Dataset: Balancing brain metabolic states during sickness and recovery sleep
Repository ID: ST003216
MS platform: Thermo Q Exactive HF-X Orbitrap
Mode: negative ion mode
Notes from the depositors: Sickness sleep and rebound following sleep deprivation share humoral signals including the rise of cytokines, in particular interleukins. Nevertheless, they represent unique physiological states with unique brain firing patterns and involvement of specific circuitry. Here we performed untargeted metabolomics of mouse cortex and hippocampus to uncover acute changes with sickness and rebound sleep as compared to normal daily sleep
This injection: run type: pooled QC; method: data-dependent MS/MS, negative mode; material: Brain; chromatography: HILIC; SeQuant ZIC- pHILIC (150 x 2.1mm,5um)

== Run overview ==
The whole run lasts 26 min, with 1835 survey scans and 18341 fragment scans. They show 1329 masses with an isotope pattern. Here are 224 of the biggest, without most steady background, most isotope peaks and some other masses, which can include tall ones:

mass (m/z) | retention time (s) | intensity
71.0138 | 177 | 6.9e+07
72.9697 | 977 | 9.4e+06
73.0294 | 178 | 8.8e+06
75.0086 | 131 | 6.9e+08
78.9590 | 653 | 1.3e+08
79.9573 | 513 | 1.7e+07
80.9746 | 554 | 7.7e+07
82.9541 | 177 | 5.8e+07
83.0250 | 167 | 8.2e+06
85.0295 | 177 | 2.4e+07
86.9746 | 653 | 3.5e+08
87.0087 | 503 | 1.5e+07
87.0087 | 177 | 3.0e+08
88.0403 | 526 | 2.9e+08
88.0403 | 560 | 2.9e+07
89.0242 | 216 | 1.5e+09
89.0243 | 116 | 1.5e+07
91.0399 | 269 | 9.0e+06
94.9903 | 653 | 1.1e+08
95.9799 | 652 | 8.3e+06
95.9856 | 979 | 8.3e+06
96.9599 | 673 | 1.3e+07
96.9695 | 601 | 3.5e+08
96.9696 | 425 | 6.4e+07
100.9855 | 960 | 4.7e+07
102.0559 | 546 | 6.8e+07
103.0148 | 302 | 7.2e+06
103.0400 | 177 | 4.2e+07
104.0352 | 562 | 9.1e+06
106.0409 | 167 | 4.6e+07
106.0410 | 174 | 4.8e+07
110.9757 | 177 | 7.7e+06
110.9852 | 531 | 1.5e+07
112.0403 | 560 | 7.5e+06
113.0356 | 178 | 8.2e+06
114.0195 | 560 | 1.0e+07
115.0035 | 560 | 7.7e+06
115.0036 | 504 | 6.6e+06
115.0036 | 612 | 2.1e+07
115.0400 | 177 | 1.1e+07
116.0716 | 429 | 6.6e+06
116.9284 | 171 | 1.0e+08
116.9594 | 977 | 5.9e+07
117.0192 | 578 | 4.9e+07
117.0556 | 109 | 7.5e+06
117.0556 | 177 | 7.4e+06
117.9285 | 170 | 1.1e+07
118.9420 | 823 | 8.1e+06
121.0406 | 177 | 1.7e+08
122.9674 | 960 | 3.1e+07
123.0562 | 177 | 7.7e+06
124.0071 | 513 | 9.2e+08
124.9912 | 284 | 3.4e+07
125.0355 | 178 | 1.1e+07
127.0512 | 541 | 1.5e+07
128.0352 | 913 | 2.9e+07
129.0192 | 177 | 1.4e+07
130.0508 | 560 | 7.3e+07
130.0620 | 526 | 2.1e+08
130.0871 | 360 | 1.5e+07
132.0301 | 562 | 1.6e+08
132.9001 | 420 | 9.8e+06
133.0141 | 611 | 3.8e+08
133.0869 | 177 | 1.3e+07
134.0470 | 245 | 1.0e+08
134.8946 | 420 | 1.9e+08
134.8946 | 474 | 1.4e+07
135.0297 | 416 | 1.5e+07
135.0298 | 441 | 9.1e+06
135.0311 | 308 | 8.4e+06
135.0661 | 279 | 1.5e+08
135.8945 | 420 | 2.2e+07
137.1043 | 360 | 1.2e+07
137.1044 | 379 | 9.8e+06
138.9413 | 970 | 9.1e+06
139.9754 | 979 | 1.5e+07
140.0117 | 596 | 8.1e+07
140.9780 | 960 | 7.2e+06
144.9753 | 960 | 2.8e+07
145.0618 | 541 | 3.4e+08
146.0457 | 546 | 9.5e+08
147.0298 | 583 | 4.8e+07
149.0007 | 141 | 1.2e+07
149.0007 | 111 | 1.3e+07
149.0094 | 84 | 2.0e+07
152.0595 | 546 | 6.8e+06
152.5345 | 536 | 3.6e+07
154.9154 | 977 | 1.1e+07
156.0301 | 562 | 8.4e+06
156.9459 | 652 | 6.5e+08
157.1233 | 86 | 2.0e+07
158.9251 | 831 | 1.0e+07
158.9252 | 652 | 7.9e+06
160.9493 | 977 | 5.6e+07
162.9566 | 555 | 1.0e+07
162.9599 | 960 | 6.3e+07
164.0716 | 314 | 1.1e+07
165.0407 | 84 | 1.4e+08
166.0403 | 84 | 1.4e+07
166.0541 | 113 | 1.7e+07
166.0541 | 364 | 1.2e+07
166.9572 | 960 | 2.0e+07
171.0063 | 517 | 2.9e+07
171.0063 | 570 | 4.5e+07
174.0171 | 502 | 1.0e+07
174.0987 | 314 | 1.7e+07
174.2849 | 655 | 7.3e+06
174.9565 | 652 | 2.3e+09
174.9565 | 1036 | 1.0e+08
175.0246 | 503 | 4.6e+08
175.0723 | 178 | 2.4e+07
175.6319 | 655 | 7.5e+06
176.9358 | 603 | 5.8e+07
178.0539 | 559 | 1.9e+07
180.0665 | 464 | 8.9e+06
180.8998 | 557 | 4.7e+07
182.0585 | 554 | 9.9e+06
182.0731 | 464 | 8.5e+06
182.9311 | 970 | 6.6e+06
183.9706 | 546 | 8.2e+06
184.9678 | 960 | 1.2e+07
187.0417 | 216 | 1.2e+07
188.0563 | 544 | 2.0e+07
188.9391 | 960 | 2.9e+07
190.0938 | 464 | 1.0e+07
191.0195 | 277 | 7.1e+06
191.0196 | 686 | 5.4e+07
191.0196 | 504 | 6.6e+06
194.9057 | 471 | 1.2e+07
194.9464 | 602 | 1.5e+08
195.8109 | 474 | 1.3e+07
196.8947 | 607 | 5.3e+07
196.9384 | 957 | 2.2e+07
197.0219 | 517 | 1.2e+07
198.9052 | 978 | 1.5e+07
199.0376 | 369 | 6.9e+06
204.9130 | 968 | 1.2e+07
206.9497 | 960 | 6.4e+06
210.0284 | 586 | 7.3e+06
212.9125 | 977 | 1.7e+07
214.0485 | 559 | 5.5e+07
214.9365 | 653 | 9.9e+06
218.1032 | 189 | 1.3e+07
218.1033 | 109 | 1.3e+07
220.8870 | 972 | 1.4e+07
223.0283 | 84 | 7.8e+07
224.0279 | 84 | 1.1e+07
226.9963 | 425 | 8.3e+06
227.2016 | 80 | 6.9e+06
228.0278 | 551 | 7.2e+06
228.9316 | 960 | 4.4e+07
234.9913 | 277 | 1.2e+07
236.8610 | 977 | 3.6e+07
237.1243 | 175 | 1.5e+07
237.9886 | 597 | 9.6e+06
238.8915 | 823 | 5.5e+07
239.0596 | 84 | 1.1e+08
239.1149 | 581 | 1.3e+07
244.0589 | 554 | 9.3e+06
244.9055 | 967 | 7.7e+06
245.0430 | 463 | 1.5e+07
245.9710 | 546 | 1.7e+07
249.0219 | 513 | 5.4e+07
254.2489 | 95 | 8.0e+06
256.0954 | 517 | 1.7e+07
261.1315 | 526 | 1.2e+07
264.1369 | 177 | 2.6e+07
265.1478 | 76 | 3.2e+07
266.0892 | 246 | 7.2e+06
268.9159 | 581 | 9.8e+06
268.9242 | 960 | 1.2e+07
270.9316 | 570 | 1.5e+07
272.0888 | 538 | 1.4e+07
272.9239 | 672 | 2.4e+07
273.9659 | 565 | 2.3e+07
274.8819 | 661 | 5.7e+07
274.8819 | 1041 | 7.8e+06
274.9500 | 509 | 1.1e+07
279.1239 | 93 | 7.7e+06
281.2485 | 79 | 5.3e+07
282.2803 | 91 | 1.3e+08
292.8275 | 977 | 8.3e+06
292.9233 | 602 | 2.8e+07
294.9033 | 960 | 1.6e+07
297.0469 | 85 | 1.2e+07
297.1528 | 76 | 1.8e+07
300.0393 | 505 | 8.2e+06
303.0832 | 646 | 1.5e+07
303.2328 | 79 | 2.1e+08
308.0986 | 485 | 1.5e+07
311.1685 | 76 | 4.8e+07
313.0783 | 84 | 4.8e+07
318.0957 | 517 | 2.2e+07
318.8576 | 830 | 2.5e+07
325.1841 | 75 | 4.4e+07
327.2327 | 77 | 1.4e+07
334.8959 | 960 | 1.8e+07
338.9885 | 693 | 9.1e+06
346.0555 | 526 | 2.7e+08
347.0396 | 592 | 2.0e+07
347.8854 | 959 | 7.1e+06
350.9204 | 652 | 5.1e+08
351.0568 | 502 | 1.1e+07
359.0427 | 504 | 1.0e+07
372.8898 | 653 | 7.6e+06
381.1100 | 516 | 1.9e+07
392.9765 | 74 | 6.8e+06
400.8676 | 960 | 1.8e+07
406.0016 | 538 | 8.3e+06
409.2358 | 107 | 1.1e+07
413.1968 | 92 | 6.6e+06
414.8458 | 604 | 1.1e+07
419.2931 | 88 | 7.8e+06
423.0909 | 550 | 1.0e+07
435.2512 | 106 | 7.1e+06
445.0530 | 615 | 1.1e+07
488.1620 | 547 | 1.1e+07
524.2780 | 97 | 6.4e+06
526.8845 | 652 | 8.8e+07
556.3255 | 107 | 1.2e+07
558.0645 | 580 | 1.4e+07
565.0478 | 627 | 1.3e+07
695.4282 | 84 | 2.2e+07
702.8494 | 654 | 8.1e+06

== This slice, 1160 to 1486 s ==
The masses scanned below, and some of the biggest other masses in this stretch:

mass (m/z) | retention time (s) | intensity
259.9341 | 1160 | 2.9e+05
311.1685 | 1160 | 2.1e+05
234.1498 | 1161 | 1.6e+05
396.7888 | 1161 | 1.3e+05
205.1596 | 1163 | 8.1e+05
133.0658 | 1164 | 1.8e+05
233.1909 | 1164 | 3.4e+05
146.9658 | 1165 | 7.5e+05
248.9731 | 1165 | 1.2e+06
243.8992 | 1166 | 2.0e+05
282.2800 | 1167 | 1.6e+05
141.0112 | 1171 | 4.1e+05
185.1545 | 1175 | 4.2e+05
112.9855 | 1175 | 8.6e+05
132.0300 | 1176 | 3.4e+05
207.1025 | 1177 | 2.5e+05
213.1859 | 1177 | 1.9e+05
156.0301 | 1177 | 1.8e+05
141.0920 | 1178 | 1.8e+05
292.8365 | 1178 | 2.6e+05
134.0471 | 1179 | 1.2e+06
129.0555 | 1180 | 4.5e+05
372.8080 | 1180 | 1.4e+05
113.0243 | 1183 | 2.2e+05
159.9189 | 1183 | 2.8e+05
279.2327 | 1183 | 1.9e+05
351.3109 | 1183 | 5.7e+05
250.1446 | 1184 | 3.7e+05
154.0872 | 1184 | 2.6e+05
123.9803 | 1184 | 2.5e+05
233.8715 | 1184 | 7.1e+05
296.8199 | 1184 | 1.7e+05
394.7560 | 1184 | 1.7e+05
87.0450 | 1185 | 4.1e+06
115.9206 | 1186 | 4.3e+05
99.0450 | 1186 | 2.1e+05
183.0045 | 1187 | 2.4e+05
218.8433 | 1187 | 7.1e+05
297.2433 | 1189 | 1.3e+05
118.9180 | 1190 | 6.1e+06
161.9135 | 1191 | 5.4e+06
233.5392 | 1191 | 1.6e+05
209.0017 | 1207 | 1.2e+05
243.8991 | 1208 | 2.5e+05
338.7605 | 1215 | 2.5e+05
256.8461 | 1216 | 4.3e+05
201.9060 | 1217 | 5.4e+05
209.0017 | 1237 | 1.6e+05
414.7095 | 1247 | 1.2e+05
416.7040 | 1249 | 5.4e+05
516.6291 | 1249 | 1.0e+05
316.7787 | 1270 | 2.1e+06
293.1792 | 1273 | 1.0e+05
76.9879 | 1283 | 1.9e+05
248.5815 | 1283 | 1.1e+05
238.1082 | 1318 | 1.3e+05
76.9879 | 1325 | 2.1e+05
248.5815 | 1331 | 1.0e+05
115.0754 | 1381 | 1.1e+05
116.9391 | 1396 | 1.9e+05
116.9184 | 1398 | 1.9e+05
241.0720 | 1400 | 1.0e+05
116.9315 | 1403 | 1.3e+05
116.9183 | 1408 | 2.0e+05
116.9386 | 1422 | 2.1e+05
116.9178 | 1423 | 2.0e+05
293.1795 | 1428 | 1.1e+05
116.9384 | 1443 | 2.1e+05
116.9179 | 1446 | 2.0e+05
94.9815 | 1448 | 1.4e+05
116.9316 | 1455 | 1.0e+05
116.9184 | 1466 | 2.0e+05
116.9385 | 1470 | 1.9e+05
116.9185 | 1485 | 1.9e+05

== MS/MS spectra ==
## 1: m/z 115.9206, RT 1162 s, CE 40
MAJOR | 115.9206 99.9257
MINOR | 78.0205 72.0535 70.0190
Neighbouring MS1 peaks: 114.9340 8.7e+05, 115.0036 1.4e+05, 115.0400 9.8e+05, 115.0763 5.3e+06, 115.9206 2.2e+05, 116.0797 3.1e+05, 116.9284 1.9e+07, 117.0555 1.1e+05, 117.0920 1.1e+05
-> Likely inorganic or metal-containing ion. Estimated probability 0.65. The spectrum may be mixed.

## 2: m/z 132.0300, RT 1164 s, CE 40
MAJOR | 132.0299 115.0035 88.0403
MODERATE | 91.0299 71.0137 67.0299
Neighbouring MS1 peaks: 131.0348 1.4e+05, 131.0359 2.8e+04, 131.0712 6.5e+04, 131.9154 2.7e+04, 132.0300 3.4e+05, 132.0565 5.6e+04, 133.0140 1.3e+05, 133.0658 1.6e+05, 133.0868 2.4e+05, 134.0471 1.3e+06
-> Ion formula C4H6NO4-; adduct and structure open. Estimated probability 1.00.
Assigned peaks: 71.0137 C3H3O2- | 88.0403 C3H6NO2- | 115.0035 C4H3O4- | 132.0299 C4H6NO4- (precursor)

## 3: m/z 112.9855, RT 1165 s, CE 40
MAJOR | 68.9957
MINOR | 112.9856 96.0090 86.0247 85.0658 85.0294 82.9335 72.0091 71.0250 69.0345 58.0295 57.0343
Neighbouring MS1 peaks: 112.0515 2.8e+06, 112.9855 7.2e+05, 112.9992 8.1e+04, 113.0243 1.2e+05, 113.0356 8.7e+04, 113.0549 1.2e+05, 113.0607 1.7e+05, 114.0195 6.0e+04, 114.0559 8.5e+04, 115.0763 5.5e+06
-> [M-H]- of C2HF3O2, probably Trifluoroacetic acid, O=C(O)C(F)(F)F. Estimated probability 0.77. Class: Carboxylic acids and derivatives. This scan alone may not settle the call.
Assigned peaks: 68.9957 CF3- | 112.9856 C2F3O2- (precursor)
Candidates for C2HF3O2 [M-H]-, with the chance of each: Trifluoroacetic acid, O=C(O)C(F)(F)F, p=0.77 | other, p=0.23

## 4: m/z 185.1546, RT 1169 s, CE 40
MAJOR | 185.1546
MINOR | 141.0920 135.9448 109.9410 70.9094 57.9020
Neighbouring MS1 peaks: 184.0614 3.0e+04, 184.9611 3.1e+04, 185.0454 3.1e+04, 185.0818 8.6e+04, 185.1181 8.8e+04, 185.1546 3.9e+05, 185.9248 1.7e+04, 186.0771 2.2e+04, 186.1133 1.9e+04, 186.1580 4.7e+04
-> C11H21O2-; most likely C11H22O2 as [M-H]-. No structure assigned.

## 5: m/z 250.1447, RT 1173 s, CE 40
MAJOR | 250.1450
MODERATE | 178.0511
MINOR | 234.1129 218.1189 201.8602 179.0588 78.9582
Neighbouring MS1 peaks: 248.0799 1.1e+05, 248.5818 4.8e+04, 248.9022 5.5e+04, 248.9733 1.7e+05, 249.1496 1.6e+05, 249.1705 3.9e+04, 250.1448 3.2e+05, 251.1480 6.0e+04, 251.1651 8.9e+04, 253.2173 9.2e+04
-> C14H20NO3-; most likely C14H21NO3 as [M-H]-. No structure assigned. Estimated probability 0.94.
Assigned peaks: 178.0511 C9H8NO3- | 179.0588 C9H9NO3-• | 218.1189 C13H16NO2- | 234.1129 C13H16NO3- | 250.1450 C14H20NO3- (precursor)

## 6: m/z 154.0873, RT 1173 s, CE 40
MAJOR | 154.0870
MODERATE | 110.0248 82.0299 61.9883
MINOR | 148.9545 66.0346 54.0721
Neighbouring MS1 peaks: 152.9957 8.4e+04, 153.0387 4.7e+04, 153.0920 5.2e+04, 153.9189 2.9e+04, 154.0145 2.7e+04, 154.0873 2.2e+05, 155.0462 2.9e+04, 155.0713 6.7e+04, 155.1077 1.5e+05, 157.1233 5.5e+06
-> Ion formula C8H12NO2-; adduct and structure open.

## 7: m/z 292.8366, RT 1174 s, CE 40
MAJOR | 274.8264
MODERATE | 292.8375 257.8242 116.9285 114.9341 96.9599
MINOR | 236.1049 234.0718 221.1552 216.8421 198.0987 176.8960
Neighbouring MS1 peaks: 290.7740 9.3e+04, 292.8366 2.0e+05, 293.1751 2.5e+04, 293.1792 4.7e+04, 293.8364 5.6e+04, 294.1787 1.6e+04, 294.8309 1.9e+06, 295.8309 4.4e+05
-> Likely inorganic or metal-containing ion. Estimated probability 0.80.

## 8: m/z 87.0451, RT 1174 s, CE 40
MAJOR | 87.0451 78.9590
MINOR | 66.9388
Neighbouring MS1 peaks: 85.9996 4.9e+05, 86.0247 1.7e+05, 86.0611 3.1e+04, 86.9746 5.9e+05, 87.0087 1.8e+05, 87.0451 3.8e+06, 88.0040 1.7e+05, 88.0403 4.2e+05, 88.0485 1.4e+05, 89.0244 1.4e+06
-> Ion formula C4H7O2-; adduct and structure open. This ion alone may not settle the call.

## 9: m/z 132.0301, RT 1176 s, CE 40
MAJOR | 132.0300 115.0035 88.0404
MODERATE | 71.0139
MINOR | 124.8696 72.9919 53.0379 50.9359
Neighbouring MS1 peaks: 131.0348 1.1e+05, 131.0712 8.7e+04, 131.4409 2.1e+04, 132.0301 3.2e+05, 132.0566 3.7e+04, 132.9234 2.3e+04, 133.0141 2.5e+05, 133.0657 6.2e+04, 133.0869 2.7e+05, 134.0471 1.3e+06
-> Ion formula C4H6NO4-; adduct and structure open. Estimated probability 1.00. Class: Carboxylic acids and derivatives.
Assigned peaks: 71.0139 C3H3O2- | 88.0404 C3H6NO2- | 115.0035 C4H3O4- | 132.0300 C4H6NO4- (precursor)

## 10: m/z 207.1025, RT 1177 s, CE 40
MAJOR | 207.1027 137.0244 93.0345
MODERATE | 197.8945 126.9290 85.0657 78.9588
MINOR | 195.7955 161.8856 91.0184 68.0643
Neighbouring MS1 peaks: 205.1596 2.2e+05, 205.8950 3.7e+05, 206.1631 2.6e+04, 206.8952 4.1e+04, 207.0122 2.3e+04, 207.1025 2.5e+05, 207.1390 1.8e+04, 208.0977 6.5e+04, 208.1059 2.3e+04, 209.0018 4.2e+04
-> C12H15O3-; most likely C12H16O3 as [M-H]-. No structure assigned. Estimated probability 1.00. Class: Benzene and substituted derivatives.
Assigned peaks: 85.0657 C5H9O- | 93.0345 C6H5O- | 137.0244 C7H5O3- | 207.1027 C12H15O3- (precursor)
Candidates for C12H16O3 [M-H]-, with the chance of each: Isoamyl salicylate, CC(C)CCOC(=O)c1ccccc1O, p=0.36 | Amyl salicylate, CCCCCOC(=O)c1ccccc1O, p=0.21 | 2-methylbutyl 2-hydroxybenzoate, CCC(C)COC(=O)c1ccccc1O, p=0.04 | other, p=0.39

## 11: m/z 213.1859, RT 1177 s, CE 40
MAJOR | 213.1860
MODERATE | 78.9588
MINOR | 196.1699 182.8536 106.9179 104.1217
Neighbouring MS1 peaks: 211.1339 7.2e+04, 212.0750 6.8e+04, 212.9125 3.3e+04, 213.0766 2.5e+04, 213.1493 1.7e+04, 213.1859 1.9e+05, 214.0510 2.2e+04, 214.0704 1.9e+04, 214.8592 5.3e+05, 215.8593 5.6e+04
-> Ion formula C13H25O2-; adduct and structure open.

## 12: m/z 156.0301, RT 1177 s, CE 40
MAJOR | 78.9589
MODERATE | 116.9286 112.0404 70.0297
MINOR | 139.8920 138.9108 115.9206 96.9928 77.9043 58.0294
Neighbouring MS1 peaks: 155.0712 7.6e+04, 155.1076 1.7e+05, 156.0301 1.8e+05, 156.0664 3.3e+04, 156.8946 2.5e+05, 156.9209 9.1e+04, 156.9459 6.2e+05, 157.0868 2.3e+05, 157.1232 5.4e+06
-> Ion formula C6H6NO4-; adduct and structure open. Much of the strong signal is not assigned to this ion.

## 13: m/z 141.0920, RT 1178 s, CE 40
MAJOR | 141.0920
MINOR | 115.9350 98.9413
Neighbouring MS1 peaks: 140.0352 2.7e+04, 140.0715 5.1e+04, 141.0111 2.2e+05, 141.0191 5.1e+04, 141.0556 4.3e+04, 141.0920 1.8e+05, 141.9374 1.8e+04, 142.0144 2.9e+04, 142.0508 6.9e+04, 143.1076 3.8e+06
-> Ion formula C8H13O2-; adduct and structure open. Possibly formed in the source. The spectrum may be mixed.

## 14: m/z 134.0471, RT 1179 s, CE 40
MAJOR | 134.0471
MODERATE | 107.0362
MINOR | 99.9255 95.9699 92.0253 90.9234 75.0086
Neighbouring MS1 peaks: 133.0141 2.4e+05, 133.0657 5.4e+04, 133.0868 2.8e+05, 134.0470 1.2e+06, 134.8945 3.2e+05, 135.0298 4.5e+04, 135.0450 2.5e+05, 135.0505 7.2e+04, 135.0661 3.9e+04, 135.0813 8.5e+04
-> Ion formula C5H4N5-; adduct and structure open. Estimated probability 1.00.
Assigned peaks: 92.0253 C4H2N3- | 107.0362 C4H3N4- | 134.0471 C5H4N5- (precursor)

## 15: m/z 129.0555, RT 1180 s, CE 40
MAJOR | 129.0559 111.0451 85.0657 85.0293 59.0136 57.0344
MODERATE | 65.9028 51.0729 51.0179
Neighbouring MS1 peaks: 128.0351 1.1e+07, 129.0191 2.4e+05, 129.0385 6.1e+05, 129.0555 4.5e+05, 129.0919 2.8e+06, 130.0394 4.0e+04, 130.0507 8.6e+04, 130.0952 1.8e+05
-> Ion formula C6H9O3-; adduct and structure open. Estimated probability 1.00.
Assigned peaks: 57.0344 C3H5O- | 59.0136 C2H3O2- | 85.0293 C4H5O2- | 85.0657 C5H9O- | 111.0451 C6H7O2- | 129.0559 C6H9O3- (precursor)

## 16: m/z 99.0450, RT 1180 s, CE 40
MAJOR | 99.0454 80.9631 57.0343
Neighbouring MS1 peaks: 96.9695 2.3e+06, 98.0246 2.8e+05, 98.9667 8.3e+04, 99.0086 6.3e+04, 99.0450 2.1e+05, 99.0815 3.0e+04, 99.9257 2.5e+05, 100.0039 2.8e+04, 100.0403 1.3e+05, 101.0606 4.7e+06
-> C5H7O2-; most likely C5H8O2 as [M-H]-. No structure assigned. Estimated probability 0.98. Class: Organooxygen compounds.
Assigned peaks: 57.0343 C3H5O- | 99.0454 C5H7O2- (precursor)

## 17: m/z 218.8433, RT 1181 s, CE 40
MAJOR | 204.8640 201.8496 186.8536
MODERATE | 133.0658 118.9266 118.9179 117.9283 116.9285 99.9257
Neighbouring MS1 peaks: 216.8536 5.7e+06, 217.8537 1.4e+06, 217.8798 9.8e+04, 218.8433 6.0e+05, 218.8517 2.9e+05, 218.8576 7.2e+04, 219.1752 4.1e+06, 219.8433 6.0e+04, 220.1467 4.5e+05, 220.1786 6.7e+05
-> Likely inorganic or metal-containing ion. Estimated probability 0.80. The spectrum may be mixed.

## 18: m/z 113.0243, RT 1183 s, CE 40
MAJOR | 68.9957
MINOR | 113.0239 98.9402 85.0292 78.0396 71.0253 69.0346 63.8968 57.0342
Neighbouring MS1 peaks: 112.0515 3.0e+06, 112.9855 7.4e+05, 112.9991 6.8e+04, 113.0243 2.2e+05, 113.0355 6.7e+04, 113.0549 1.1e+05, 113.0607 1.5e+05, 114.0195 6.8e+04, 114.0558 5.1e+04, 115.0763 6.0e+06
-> C5H5O3-; most likely C5H6O3 as [M-H]-. No structure assigned. Much of the strong signal is not assigned to this ion. The spectrum may be mixed.

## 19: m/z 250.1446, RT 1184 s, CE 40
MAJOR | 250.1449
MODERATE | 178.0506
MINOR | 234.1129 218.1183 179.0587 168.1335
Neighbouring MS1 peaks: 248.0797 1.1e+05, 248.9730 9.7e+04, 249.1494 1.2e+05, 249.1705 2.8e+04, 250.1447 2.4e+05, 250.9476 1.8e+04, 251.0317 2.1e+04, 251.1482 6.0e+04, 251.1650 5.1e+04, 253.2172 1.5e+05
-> C14H20NO3-; most likely C14H21NO3 as [M-H]-. No structure assigned. Estimated probability 0.94.
Assigned peaks: 178.0506 C9H8NO3- | 179.0587 C9H9NO3-• | 218.1183 C13H16NO2- | 234.1129 C13H16NO3- | 250.1449 C14H20NO3- (precursor)

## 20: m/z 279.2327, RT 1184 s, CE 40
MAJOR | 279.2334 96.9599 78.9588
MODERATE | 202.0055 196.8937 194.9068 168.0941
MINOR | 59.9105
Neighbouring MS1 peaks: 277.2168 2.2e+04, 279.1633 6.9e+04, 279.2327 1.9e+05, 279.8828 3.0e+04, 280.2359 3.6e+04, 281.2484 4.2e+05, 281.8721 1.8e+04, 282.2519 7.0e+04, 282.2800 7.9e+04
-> Tentative composition C18H31O2-. Much of the strong signal is not assigned to this ion.

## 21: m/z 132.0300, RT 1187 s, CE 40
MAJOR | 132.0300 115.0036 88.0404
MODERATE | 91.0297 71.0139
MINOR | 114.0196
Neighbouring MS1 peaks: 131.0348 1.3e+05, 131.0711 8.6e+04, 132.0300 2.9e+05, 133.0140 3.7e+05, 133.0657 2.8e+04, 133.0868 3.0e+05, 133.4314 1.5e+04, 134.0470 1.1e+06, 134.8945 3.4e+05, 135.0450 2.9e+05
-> Ion formula C4H6NO4-; adduct and structure open. Estimated probability 1.00. Class: Carboxylic acids and derivatives.
Assigned peaks: 71.0139 C3H3O2- | 88.0404 C3H6NO2- | 114.0196 C4H4NO3- | 115.0036 C4H3O4- | 132.0300 C4H6NO4- (precursor)

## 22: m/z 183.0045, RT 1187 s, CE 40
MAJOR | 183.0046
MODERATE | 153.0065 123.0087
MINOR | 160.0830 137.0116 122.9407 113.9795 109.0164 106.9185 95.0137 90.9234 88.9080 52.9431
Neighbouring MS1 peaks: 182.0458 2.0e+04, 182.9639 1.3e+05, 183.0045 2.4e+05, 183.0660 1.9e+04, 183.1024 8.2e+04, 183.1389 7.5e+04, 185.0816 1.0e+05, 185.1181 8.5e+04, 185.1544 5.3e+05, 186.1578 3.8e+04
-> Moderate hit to 2,4-Dinitrophenol, O=[N+]([O-])c1ccc(O)c([N+](=O)[O-])c1; C6H4N2O5 as [M-H]-. The formula is firmer than the structure. Compound class: Benzenoids / Phenols.
Assigned peaks: 95.0137 C5H3O2- | 109.0164 C5H3NO2-• | 183.0046 C6H3N2O5- (precursor)

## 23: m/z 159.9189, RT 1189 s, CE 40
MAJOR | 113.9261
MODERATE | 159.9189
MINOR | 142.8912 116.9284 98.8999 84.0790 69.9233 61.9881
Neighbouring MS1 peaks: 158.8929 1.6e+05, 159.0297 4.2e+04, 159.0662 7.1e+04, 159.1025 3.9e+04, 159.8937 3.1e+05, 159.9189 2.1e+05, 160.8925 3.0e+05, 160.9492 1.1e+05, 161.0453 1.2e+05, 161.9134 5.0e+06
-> Likely inorganic or metal-containing ion. Estimated probability 0.80. The spectrum may be mixed.

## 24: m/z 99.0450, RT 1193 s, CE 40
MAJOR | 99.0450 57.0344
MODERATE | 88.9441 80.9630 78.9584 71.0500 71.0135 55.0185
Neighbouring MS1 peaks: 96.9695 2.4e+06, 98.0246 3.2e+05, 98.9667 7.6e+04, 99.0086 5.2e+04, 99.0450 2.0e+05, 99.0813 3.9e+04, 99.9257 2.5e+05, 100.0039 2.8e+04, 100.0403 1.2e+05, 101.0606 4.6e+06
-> C5H7O2-; most likely C5H8O2 as [M-H]-. No structure assigned. Estimated probability 0.94.
Assigned peaks: 55.0185 C3H3O- | 57.0344 C3H5O- | 71.0135 C3H3O2- | 71.0500 C4H7O- | 99.0450 C5H7O2- (precursor)

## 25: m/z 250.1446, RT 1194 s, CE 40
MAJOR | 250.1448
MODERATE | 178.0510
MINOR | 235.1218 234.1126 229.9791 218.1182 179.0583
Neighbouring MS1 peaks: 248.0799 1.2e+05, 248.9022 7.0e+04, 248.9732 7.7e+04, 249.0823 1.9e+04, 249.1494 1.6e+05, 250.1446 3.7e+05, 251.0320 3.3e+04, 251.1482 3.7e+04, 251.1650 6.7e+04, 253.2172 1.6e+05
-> C14H20NO3-; most likely C14H21NO3 as [M-H]-. No structure assigned. Estimated probability 0.92.
Assigned peaks: 178.0510 C9H8NO3- | 179.0583 C9H9NO3-• | 218.1182 C13H16NO2- | 234.1126 C13H16NO3- | 235.1218 C13H17NO3-• | 250.1448 C14H20NO3- (precursor)

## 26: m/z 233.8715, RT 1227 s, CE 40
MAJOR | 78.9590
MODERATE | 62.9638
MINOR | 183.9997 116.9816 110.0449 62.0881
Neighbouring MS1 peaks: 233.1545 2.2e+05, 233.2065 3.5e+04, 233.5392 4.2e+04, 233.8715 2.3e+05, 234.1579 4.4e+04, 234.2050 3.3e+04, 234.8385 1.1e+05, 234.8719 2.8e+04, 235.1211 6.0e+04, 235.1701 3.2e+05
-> Likely inorganic or metal-containing ion. Estimated probability 0.65.

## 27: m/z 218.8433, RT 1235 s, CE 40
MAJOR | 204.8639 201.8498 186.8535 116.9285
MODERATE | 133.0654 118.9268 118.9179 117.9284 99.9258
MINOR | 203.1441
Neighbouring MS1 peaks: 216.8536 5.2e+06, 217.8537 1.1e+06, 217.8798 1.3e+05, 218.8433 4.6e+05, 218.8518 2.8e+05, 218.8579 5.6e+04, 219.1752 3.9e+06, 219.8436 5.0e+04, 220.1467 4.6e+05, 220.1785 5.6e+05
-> Likely inorganic or metal-containing ion. Estimated probability 0.80. The spectrum may be mixed.

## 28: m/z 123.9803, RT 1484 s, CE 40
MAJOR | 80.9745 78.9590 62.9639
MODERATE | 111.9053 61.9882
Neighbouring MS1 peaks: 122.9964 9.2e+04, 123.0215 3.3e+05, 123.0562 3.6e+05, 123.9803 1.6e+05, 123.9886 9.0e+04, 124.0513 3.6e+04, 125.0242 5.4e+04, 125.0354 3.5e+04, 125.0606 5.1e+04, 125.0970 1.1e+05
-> Ion formula CH3NO4P-; adduct and structure open. Estimated probability 0.99.
Assigned peaks: 78.9590 O3P- | 80.9745 H2O3P-

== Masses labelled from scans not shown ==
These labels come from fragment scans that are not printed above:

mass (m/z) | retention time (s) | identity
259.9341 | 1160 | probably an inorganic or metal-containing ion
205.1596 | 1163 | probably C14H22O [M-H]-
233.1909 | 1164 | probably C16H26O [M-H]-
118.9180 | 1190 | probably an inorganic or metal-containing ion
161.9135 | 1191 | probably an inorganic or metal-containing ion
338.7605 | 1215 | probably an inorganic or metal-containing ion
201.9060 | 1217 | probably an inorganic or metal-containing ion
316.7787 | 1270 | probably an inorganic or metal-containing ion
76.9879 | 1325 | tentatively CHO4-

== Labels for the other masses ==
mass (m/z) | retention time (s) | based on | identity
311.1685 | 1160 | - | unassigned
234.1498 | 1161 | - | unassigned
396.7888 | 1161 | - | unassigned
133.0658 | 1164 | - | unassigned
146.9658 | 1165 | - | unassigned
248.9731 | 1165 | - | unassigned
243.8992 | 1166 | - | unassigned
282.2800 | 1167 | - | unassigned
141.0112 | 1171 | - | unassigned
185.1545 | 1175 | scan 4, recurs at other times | probably C11H22O2 [M-H]- (perhaps background, or a peak's tail)
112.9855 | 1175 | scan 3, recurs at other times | likely Trifluoroacetic acid, C2HF3O2 [M-H]-, usually a lab contaminant (perhaps background, or a peak's tail)
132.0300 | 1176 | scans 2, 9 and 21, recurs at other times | C4H6NO4- (perhaps background, or a peak's tail)
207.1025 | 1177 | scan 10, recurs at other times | probably C12H16O3 [M-H]- (perhaps background, or a peak's tail)
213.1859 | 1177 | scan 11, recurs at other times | probably C13H25O2- (perhaps background, or a peak's tail)
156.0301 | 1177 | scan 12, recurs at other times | probably C6H6NO4- (the spectrum may be mixed) (perhaps background, or a peak's tail)
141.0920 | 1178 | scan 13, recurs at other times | probably C8H13O2- (the spectrum may be mixed) (perhaps background, or a peak's tail)
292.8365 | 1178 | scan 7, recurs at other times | probably an inorganic or metal-containing ion (perhaps background, or a peak's tail)
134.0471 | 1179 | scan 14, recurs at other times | C5H4N5- (perhaps background, or a peak's tail)
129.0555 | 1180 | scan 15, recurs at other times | C6H9O3- (perhaps background, or a peak's tail)
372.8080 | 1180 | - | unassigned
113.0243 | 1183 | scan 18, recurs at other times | probably C5H6O3 [M-H]- (the spectrum may be mixed) (perhaps background, or a peak's tail)
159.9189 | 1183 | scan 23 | probably an inorganic or metal-containing ion
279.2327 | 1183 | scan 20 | tentatively C18H31O2- (the spectrum may be mixed)
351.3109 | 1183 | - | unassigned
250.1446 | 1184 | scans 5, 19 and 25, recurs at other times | probably C14H21NO3 [M-H]- (perhaps background, or a peak's tail)
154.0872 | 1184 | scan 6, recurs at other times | probably C8H12NO2- (perhaps background, or a peak's tail)
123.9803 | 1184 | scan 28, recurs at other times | CH3NO4P- (perhaps background, or a peak's tail)
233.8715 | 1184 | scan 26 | probably an inorganic or metal-containing ion
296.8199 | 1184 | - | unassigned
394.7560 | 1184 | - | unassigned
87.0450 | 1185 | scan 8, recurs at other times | probably C4H7O2- (perhaps background, or a peak's tail)
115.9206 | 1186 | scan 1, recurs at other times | probably an inorganic or metal-containing ion (perhaps background, or a peak's tail)
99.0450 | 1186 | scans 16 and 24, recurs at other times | probably C5H8O2 [M-H]- (perhaps background, or a peak's tail)
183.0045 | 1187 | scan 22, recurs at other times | tentatively 2,4-Dinitrophenol or an isomer, C6H4N2O5 [M-H]- (perhaps background, or a peak's tail)
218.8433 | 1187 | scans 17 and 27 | probably an inorganic or metal-containing ion
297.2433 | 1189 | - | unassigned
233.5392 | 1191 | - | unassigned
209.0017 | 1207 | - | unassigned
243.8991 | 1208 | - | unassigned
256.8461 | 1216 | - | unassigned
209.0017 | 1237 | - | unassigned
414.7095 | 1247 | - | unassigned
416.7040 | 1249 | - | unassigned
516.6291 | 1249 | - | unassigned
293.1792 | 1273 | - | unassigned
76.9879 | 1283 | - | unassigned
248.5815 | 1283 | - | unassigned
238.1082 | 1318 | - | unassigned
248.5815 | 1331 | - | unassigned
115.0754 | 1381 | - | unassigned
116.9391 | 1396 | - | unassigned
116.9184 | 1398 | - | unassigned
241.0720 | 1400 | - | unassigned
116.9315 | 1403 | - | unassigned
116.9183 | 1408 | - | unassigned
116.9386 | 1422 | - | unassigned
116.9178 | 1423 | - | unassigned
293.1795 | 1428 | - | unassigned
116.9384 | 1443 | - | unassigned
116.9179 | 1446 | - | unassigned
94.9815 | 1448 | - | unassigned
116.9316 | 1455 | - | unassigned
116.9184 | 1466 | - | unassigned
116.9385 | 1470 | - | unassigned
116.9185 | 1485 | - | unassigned